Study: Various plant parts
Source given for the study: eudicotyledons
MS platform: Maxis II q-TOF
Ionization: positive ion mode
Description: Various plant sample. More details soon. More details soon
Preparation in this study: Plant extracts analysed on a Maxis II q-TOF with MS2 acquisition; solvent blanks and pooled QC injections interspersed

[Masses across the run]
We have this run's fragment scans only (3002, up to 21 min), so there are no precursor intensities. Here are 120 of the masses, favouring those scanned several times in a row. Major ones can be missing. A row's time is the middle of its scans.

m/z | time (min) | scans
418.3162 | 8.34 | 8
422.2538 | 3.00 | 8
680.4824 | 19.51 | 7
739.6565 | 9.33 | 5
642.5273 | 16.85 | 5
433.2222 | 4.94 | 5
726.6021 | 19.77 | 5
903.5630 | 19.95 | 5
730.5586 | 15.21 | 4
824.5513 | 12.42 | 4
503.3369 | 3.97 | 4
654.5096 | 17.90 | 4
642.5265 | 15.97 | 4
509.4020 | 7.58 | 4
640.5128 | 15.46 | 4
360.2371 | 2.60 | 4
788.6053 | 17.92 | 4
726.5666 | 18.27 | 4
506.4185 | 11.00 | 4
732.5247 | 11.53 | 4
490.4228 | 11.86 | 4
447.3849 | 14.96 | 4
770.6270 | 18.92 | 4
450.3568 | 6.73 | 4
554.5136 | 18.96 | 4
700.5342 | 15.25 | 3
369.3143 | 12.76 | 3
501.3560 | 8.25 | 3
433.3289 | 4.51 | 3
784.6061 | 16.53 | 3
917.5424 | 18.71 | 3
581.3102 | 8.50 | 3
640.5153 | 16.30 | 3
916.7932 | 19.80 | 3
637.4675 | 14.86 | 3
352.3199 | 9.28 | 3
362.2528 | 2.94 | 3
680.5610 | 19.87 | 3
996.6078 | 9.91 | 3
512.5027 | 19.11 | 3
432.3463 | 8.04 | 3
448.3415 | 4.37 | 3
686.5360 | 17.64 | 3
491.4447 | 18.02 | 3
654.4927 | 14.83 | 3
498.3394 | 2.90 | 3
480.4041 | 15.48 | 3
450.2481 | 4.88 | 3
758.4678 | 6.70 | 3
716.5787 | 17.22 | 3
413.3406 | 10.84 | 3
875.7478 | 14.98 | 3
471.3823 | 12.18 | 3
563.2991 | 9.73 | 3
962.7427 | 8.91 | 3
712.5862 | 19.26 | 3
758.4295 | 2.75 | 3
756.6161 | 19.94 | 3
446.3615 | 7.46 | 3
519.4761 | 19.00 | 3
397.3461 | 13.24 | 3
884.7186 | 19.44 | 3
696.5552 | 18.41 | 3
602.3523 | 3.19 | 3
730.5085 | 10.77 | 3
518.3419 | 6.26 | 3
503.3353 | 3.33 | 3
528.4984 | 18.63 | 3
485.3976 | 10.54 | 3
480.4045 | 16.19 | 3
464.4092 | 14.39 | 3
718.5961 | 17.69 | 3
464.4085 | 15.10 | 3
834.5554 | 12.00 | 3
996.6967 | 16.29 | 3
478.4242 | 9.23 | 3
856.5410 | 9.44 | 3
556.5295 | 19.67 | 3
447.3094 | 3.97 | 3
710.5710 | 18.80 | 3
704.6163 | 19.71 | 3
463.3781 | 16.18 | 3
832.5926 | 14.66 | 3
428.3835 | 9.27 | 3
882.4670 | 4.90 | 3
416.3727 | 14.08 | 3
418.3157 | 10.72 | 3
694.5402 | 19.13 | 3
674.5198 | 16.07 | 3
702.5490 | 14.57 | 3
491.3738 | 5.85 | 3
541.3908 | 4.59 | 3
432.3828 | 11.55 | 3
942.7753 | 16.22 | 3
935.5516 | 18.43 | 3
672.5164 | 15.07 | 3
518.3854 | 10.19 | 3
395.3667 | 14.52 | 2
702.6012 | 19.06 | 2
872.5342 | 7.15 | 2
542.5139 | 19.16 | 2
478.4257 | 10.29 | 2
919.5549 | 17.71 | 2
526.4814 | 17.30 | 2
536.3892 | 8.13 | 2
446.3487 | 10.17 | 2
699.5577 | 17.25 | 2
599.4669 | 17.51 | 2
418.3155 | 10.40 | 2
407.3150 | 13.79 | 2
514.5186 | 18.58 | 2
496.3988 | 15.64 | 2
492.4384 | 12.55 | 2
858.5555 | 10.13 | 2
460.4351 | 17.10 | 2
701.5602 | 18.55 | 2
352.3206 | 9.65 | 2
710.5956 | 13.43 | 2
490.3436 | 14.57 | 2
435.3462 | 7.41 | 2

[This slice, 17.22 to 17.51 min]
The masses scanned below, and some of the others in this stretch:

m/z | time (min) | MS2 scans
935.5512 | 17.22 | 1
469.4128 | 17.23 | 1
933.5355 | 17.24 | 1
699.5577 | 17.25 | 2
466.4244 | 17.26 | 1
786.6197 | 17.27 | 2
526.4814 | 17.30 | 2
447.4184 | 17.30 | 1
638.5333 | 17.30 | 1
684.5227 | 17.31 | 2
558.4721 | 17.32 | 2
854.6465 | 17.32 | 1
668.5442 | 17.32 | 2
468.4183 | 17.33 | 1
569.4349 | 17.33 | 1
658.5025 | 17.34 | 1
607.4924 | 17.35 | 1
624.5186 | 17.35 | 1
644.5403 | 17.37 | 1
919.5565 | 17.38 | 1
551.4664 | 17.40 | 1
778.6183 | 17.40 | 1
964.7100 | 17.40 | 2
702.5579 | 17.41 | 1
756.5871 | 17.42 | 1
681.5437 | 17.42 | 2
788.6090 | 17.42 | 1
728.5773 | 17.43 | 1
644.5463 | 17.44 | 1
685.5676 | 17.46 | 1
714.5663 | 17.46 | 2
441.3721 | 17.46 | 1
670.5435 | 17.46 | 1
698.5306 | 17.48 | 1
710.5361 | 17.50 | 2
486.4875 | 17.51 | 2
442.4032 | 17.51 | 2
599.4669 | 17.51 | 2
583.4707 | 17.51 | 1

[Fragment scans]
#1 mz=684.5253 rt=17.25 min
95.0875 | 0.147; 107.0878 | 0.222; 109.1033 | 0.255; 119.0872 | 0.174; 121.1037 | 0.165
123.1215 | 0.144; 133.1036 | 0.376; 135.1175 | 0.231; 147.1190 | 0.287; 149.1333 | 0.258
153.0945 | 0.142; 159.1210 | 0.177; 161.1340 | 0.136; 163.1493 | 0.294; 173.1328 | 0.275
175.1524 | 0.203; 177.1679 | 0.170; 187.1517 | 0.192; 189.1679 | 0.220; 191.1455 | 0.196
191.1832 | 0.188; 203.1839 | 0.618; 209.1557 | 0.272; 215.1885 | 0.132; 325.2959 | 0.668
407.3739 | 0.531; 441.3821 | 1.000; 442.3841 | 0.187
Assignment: Tentative composition C42H70NO6+. Much of the strong signal is not assigned to this ion.

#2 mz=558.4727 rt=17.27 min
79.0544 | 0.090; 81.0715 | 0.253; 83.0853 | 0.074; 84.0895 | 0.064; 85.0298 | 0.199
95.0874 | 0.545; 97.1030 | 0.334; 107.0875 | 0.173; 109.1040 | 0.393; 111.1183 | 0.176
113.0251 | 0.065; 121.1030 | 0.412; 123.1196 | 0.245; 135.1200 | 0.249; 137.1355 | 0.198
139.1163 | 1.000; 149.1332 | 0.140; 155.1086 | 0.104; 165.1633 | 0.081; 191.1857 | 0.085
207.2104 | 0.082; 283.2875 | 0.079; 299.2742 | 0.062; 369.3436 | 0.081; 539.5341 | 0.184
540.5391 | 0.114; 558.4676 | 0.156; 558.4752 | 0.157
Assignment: The ion is C32H64NO6+. A better scan would help confirm this. Much of the strong signal is not assigned to this ion.

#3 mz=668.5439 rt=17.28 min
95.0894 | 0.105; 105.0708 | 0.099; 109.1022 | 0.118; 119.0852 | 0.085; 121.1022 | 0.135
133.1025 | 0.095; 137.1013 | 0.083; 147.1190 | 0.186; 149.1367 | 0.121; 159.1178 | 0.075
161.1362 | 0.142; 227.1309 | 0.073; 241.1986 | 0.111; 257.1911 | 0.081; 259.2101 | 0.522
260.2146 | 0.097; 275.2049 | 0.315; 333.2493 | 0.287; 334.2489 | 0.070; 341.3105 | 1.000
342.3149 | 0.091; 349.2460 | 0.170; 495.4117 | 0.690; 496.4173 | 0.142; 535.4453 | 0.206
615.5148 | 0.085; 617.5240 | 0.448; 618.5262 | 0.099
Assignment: Tentative composition C39H74NO7+. A better scan would help confirm this. Confidence 0.83.
Annotated peaks: m/z 105.0708 C8H9+; m/z 109.1022 C8H13+; m/z 119.0852 C9H11+; m/z 257.1911 C18H25O+; m/z 535.4453 C37H59O2+; m/z 615.5148 C36H71O7+ loss of C3H3N

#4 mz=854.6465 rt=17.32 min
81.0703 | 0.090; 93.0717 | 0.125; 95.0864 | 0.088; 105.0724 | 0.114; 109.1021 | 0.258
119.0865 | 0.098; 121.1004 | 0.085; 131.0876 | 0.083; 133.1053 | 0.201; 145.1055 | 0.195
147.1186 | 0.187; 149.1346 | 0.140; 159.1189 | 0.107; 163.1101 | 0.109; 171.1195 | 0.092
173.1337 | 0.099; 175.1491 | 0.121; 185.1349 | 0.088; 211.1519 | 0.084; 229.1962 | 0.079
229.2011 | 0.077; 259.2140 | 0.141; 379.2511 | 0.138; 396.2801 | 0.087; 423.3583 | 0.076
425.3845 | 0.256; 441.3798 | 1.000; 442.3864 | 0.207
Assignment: Fragments with one fitting formula: 109.1021 C8H13+, 95.0864 C7H11+, 81.0703 C6H9+. No formula scored well. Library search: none.

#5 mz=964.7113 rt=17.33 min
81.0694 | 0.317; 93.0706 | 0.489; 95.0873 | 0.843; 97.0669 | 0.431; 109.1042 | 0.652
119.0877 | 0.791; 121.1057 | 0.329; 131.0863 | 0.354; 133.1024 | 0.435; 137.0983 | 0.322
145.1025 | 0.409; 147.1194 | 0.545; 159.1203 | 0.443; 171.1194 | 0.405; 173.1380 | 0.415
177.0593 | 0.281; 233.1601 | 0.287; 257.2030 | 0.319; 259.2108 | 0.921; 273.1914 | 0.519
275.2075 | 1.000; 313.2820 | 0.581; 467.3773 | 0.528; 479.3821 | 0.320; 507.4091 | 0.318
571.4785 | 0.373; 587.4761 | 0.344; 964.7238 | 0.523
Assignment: Fragments with one fitting formula: 93.0706 C7H9+. No formula scored well. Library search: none.

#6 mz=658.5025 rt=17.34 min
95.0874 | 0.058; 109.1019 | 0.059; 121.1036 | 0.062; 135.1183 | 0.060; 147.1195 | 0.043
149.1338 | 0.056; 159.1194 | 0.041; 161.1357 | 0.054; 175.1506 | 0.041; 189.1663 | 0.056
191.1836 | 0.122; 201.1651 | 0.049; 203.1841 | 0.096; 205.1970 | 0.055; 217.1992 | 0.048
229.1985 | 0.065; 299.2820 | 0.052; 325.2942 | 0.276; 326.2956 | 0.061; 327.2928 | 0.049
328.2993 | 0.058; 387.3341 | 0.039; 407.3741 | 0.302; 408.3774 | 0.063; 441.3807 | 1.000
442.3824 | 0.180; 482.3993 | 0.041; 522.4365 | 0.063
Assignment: Fragments with one fitting formula: 109.1019 C8H13+. No formula scored well. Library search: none.

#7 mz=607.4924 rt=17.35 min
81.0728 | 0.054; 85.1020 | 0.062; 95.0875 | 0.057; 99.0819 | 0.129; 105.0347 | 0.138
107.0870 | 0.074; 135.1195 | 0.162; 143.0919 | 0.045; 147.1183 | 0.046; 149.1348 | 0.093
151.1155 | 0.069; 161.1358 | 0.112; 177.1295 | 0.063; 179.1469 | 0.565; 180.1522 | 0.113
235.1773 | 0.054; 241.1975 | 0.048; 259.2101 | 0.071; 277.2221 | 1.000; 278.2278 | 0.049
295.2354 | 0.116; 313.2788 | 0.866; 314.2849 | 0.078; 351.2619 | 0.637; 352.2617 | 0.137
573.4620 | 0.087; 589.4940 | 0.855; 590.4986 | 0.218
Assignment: Tentative composition C37H67O6+. Another ion of the same compound would help confirm this. Much of the strong signal is not assigned to this ion.

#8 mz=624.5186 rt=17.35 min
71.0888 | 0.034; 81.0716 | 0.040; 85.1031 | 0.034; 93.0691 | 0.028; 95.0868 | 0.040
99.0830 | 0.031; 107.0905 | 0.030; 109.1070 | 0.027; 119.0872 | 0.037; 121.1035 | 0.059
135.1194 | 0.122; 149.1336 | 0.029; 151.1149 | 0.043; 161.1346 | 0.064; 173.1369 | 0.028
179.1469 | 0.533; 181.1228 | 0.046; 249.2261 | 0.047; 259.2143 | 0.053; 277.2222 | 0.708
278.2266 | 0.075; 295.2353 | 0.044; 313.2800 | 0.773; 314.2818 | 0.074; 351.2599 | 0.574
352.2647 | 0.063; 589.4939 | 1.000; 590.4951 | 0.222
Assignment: The ion is C37H70NO6+. A better scan would help confirm this. Much of the strong signal is not assigned to this ion.

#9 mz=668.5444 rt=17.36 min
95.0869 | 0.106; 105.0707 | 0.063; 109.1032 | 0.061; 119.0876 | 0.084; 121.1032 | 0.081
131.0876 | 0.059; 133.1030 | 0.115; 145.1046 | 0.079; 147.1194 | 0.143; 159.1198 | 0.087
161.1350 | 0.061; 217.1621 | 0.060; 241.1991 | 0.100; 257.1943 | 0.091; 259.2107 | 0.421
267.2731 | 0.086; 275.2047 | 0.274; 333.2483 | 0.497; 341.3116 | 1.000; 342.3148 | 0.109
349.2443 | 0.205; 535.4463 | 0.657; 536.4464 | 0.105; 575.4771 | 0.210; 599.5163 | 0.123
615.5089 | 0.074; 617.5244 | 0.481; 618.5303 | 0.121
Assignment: Tentative composition C39H74NO7+. A better scan would help confirm this. Confidence 0.89.
Annotated peaks: m/z 95.0869 C7H11+; m/z 105.0707 C8H9+; m/z 535.4463 C37H59O2+; m/z 599.5163 C36H71O6+ loss of C3H3NO

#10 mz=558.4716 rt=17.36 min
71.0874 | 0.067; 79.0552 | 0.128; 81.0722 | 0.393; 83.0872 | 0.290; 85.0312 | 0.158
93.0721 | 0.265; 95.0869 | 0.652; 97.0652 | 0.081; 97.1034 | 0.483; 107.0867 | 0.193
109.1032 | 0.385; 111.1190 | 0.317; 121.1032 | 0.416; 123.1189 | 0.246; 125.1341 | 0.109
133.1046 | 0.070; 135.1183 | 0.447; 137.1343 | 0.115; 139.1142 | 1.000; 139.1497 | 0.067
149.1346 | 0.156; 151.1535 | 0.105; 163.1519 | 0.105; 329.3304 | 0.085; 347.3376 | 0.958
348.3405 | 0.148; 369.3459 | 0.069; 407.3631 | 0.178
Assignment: Tentative composition C32H64NO6+. Much of the strong signal is not assigned to this ion.

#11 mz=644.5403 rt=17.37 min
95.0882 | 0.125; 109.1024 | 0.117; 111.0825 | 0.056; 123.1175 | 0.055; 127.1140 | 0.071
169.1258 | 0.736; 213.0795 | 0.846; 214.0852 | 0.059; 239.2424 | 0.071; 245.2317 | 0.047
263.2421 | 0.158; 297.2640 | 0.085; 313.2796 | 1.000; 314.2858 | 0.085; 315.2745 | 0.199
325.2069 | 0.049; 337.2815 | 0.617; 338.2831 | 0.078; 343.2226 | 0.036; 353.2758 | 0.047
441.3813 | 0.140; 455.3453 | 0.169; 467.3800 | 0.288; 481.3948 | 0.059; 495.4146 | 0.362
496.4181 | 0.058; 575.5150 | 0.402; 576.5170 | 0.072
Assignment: Tentative composition C37H74NO7+. A better scan would help confirm this. Much of the strong signal is not assigned to this ion.

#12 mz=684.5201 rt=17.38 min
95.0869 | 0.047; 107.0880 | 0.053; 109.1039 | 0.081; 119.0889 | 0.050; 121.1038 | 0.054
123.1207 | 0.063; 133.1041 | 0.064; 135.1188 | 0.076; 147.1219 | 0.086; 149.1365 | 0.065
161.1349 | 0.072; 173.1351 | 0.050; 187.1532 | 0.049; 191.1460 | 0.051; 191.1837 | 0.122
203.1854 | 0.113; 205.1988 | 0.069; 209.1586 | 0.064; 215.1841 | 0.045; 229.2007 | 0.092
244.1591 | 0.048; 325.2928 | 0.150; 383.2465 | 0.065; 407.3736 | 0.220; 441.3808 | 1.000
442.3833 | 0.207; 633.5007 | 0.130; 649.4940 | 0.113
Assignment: Tentative composition C42H70NO6+. Confidence 0.82.
Annotated peaks: m/z 95.0869 C7H11+

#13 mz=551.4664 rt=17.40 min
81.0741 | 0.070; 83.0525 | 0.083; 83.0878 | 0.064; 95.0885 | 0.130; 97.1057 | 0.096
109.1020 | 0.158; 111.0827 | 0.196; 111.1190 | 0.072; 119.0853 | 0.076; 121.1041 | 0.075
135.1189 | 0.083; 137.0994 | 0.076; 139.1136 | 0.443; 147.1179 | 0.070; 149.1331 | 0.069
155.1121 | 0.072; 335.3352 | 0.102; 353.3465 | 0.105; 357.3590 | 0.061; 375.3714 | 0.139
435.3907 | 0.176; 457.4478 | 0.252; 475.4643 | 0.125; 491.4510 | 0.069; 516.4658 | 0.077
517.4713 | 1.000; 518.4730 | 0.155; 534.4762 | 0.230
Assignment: Fragments with one fitting formula: 109.1020 C8H13+. No formula scored well. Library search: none.

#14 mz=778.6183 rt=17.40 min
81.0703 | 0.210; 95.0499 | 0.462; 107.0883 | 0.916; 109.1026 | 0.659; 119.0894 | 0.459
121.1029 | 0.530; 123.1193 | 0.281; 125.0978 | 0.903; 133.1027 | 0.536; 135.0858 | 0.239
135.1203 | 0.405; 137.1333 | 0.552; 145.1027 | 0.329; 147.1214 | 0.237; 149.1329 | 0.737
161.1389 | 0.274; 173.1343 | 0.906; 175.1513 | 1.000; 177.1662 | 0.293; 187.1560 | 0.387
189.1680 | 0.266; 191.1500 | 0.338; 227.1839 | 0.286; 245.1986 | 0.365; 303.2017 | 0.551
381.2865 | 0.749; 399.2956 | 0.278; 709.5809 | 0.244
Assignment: Tentative composition C46H84NO8+. A better scan would help confirm this. Confidence 0.60.
Annotated peaks: m/z 81.0703 C6H9+; m/z 95.0499 C6H7O+; m/z 109.1026 C8H13+; m/z 137.1333 C10H17+; m/z 145.1027 C11H13+

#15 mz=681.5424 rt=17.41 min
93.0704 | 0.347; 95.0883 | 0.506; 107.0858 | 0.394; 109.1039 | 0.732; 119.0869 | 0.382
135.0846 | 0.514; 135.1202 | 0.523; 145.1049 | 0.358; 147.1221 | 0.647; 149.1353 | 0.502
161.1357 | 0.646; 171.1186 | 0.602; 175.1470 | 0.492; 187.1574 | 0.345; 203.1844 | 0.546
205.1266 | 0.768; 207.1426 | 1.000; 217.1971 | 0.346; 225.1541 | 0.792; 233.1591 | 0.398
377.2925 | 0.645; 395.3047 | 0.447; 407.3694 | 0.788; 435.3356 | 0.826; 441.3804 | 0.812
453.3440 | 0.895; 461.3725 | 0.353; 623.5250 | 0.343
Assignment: Tentative composition C44H73O5+. Another ion of the same compound would help confirm this. Much of the strong signal is not assigned to this ion.

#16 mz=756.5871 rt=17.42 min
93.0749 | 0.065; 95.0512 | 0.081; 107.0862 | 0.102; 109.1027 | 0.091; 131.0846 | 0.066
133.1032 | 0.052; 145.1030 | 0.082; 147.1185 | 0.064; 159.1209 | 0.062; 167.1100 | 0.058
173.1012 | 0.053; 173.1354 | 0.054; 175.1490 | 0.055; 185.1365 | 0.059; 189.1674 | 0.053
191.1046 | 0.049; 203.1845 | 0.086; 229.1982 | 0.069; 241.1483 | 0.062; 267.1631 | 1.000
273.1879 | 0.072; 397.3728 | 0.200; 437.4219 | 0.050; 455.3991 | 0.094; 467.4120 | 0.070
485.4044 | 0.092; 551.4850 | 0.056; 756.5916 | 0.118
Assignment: Fragments with one fitting formula: 109.1027 C8H13+, 107.0862 C8H11+. No formula scored well. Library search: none.

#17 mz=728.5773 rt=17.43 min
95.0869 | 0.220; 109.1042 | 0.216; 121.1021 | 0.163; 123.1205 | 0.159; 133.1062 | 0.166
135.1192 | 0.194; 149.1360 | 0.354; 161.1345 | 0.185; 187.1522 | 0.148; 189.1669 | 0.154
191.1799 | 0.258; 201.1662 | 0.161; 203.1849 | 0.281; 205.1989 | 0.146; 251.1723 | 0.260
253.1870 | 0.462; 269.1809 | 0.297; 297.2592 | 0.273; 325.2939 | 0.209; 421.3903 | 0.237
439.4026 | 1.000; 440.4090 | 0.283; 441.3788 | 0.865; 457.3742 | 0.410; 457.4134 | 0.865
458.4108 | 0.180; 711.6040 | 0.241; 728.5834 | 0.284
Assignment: Fragments with one fitting formula: 95.0869 C7H11+. No formula scored well. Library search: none.

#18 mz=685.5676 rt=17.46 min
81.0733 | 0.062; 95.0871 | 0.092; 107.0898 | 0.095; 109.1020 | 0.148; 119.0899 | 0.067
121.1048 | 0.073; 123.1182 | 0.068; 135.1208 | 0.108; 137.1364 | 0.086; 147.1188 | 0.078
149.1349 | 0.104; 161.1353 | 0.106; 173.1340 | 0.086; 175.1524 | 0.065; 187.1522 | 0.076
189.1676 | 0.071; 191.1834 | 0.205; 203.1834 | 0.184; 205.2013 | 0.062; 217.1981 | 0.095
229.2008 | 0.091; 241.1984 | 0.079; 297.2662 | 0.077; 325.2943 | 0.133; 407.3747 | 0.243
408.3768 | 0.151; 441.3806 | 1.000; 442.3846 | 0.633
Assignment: Fragments with one fitting formula: 109.1020 C8H13+, 95.0871 C7H11+. No formula scored well. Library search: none.

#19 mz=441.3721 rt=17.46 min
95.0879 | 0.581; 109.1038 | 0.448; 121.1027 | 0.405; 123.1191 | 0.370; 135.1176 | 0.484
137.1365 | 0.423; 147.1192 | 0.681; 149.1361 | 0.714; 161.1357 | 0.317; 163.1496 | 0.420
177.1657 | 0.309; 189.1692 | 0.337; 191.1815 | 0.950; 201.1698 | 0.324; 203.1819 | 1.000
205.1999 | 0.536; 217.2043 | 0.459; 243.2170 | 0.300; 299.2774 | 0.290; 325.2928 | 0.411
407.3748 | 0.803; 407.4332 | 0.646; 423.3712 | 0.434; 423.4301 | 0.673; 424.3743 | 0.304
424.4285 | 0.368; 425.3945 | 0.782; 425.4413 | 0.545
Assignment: No formula scored well. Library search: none.

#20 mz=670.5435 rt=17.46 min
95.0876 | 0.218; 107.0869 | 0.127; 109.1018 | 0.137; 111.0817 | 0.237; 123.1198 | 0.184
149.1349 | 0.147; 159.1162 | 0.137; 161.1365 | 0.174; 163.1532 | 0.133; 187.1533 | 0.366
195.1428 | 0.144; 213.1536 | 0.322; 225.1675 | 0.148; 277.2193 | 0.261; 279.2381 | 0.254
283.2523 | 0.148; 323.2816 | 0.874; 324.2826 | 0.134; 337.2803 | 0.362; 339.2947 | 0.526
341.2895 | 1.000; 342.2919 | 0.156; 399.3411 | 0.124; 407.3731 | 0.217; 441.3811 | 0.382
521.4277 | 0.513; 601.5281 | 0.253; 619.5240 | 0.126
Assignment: Fragments with one fitting formula: 109.1018 C8H13+, 107.0869 C8H11+. No formula scored well. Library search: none.

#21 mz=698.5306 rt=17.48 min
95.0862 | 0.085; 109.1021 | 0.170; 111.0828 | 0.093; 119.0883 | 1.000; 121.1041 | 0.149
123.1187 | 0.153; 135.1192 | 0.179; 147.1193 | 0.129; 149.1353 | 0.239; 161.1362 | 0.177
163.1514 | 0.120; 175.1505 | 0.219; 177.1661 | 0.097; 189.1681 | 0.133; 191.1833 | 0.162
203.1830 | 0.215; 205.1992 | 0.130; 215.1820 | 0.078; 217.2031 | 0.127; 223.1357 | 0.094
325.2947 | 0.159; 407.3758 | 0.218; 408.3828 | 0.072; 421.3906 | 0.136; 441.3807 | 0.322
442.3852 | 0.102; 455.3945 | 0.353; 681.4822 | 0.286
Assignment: Fragments with one fitting formula: 109.1021 C8H13+, 95.0862 C7H11+. No formula scored well. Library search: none.

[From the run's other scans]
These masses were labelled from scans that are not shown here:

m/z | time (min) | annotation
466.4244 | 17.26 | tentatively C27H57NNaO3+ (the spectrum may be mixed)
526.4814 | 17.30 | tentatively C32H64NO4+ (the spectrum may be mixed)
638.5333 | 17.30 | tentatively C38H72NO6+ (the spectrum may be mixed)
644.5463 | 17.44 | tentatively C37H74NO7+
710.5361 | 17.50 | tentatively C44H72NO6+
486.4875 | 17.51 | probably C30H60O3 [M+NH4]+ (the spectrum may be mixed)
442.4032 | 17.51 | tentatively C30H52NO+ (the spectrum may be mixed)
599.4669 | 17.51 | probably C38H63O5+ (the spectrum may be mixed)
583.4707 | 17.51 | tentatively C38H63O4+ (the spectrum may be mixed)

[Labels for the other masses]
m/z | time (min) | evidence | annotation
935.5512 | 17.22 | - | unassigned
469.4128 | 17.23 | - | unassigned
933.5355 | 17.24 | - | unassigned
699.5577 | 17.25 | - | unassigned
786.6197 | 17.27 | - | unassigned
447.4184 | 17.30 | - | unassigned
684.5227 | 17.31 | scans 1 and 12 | tentatively C42H70NO6+ (the spectrum may be mixed)
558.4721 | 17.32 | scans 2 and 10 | probably C32H64NO6+ (the spectrum may be mixed)
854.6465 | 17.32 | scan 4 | unassigned
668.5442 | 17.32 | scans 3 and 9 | tentatively C39H74NO7+
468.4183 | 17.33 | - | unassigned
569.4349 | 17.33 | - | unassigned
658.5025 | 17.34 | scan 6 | unassigned
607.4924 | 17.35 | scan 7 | tentatively C37H67O6+ (the spectrum may be mixed)
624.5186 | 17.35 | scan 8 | probably C37H70NO6+ (the spectrum may be mixed)
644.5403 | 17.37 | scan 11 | tentatively C37H74NO7+ (the spectrum may be mixed)
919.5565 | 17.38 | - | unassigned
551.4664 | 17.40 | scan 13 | unassigned
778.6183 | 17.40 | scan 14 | tentatively C46H84NO8+
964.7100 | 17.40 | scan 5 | unassigned
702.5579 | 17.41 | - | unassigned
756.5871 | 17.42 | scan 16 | unassigned
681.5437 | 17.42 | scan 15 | tentatively C44H73O5+ (the spectrum may be mixed)
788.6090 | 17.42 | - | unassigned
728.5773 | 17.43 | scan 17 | unassigned
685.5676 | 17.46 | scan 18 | unassigned
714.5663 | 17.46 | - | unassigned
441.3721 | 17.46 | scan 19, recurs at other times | unassigned (perhaps background, or a peak's tail)
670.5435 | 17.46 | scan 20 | unassigned
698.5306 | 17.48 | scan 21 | unassigned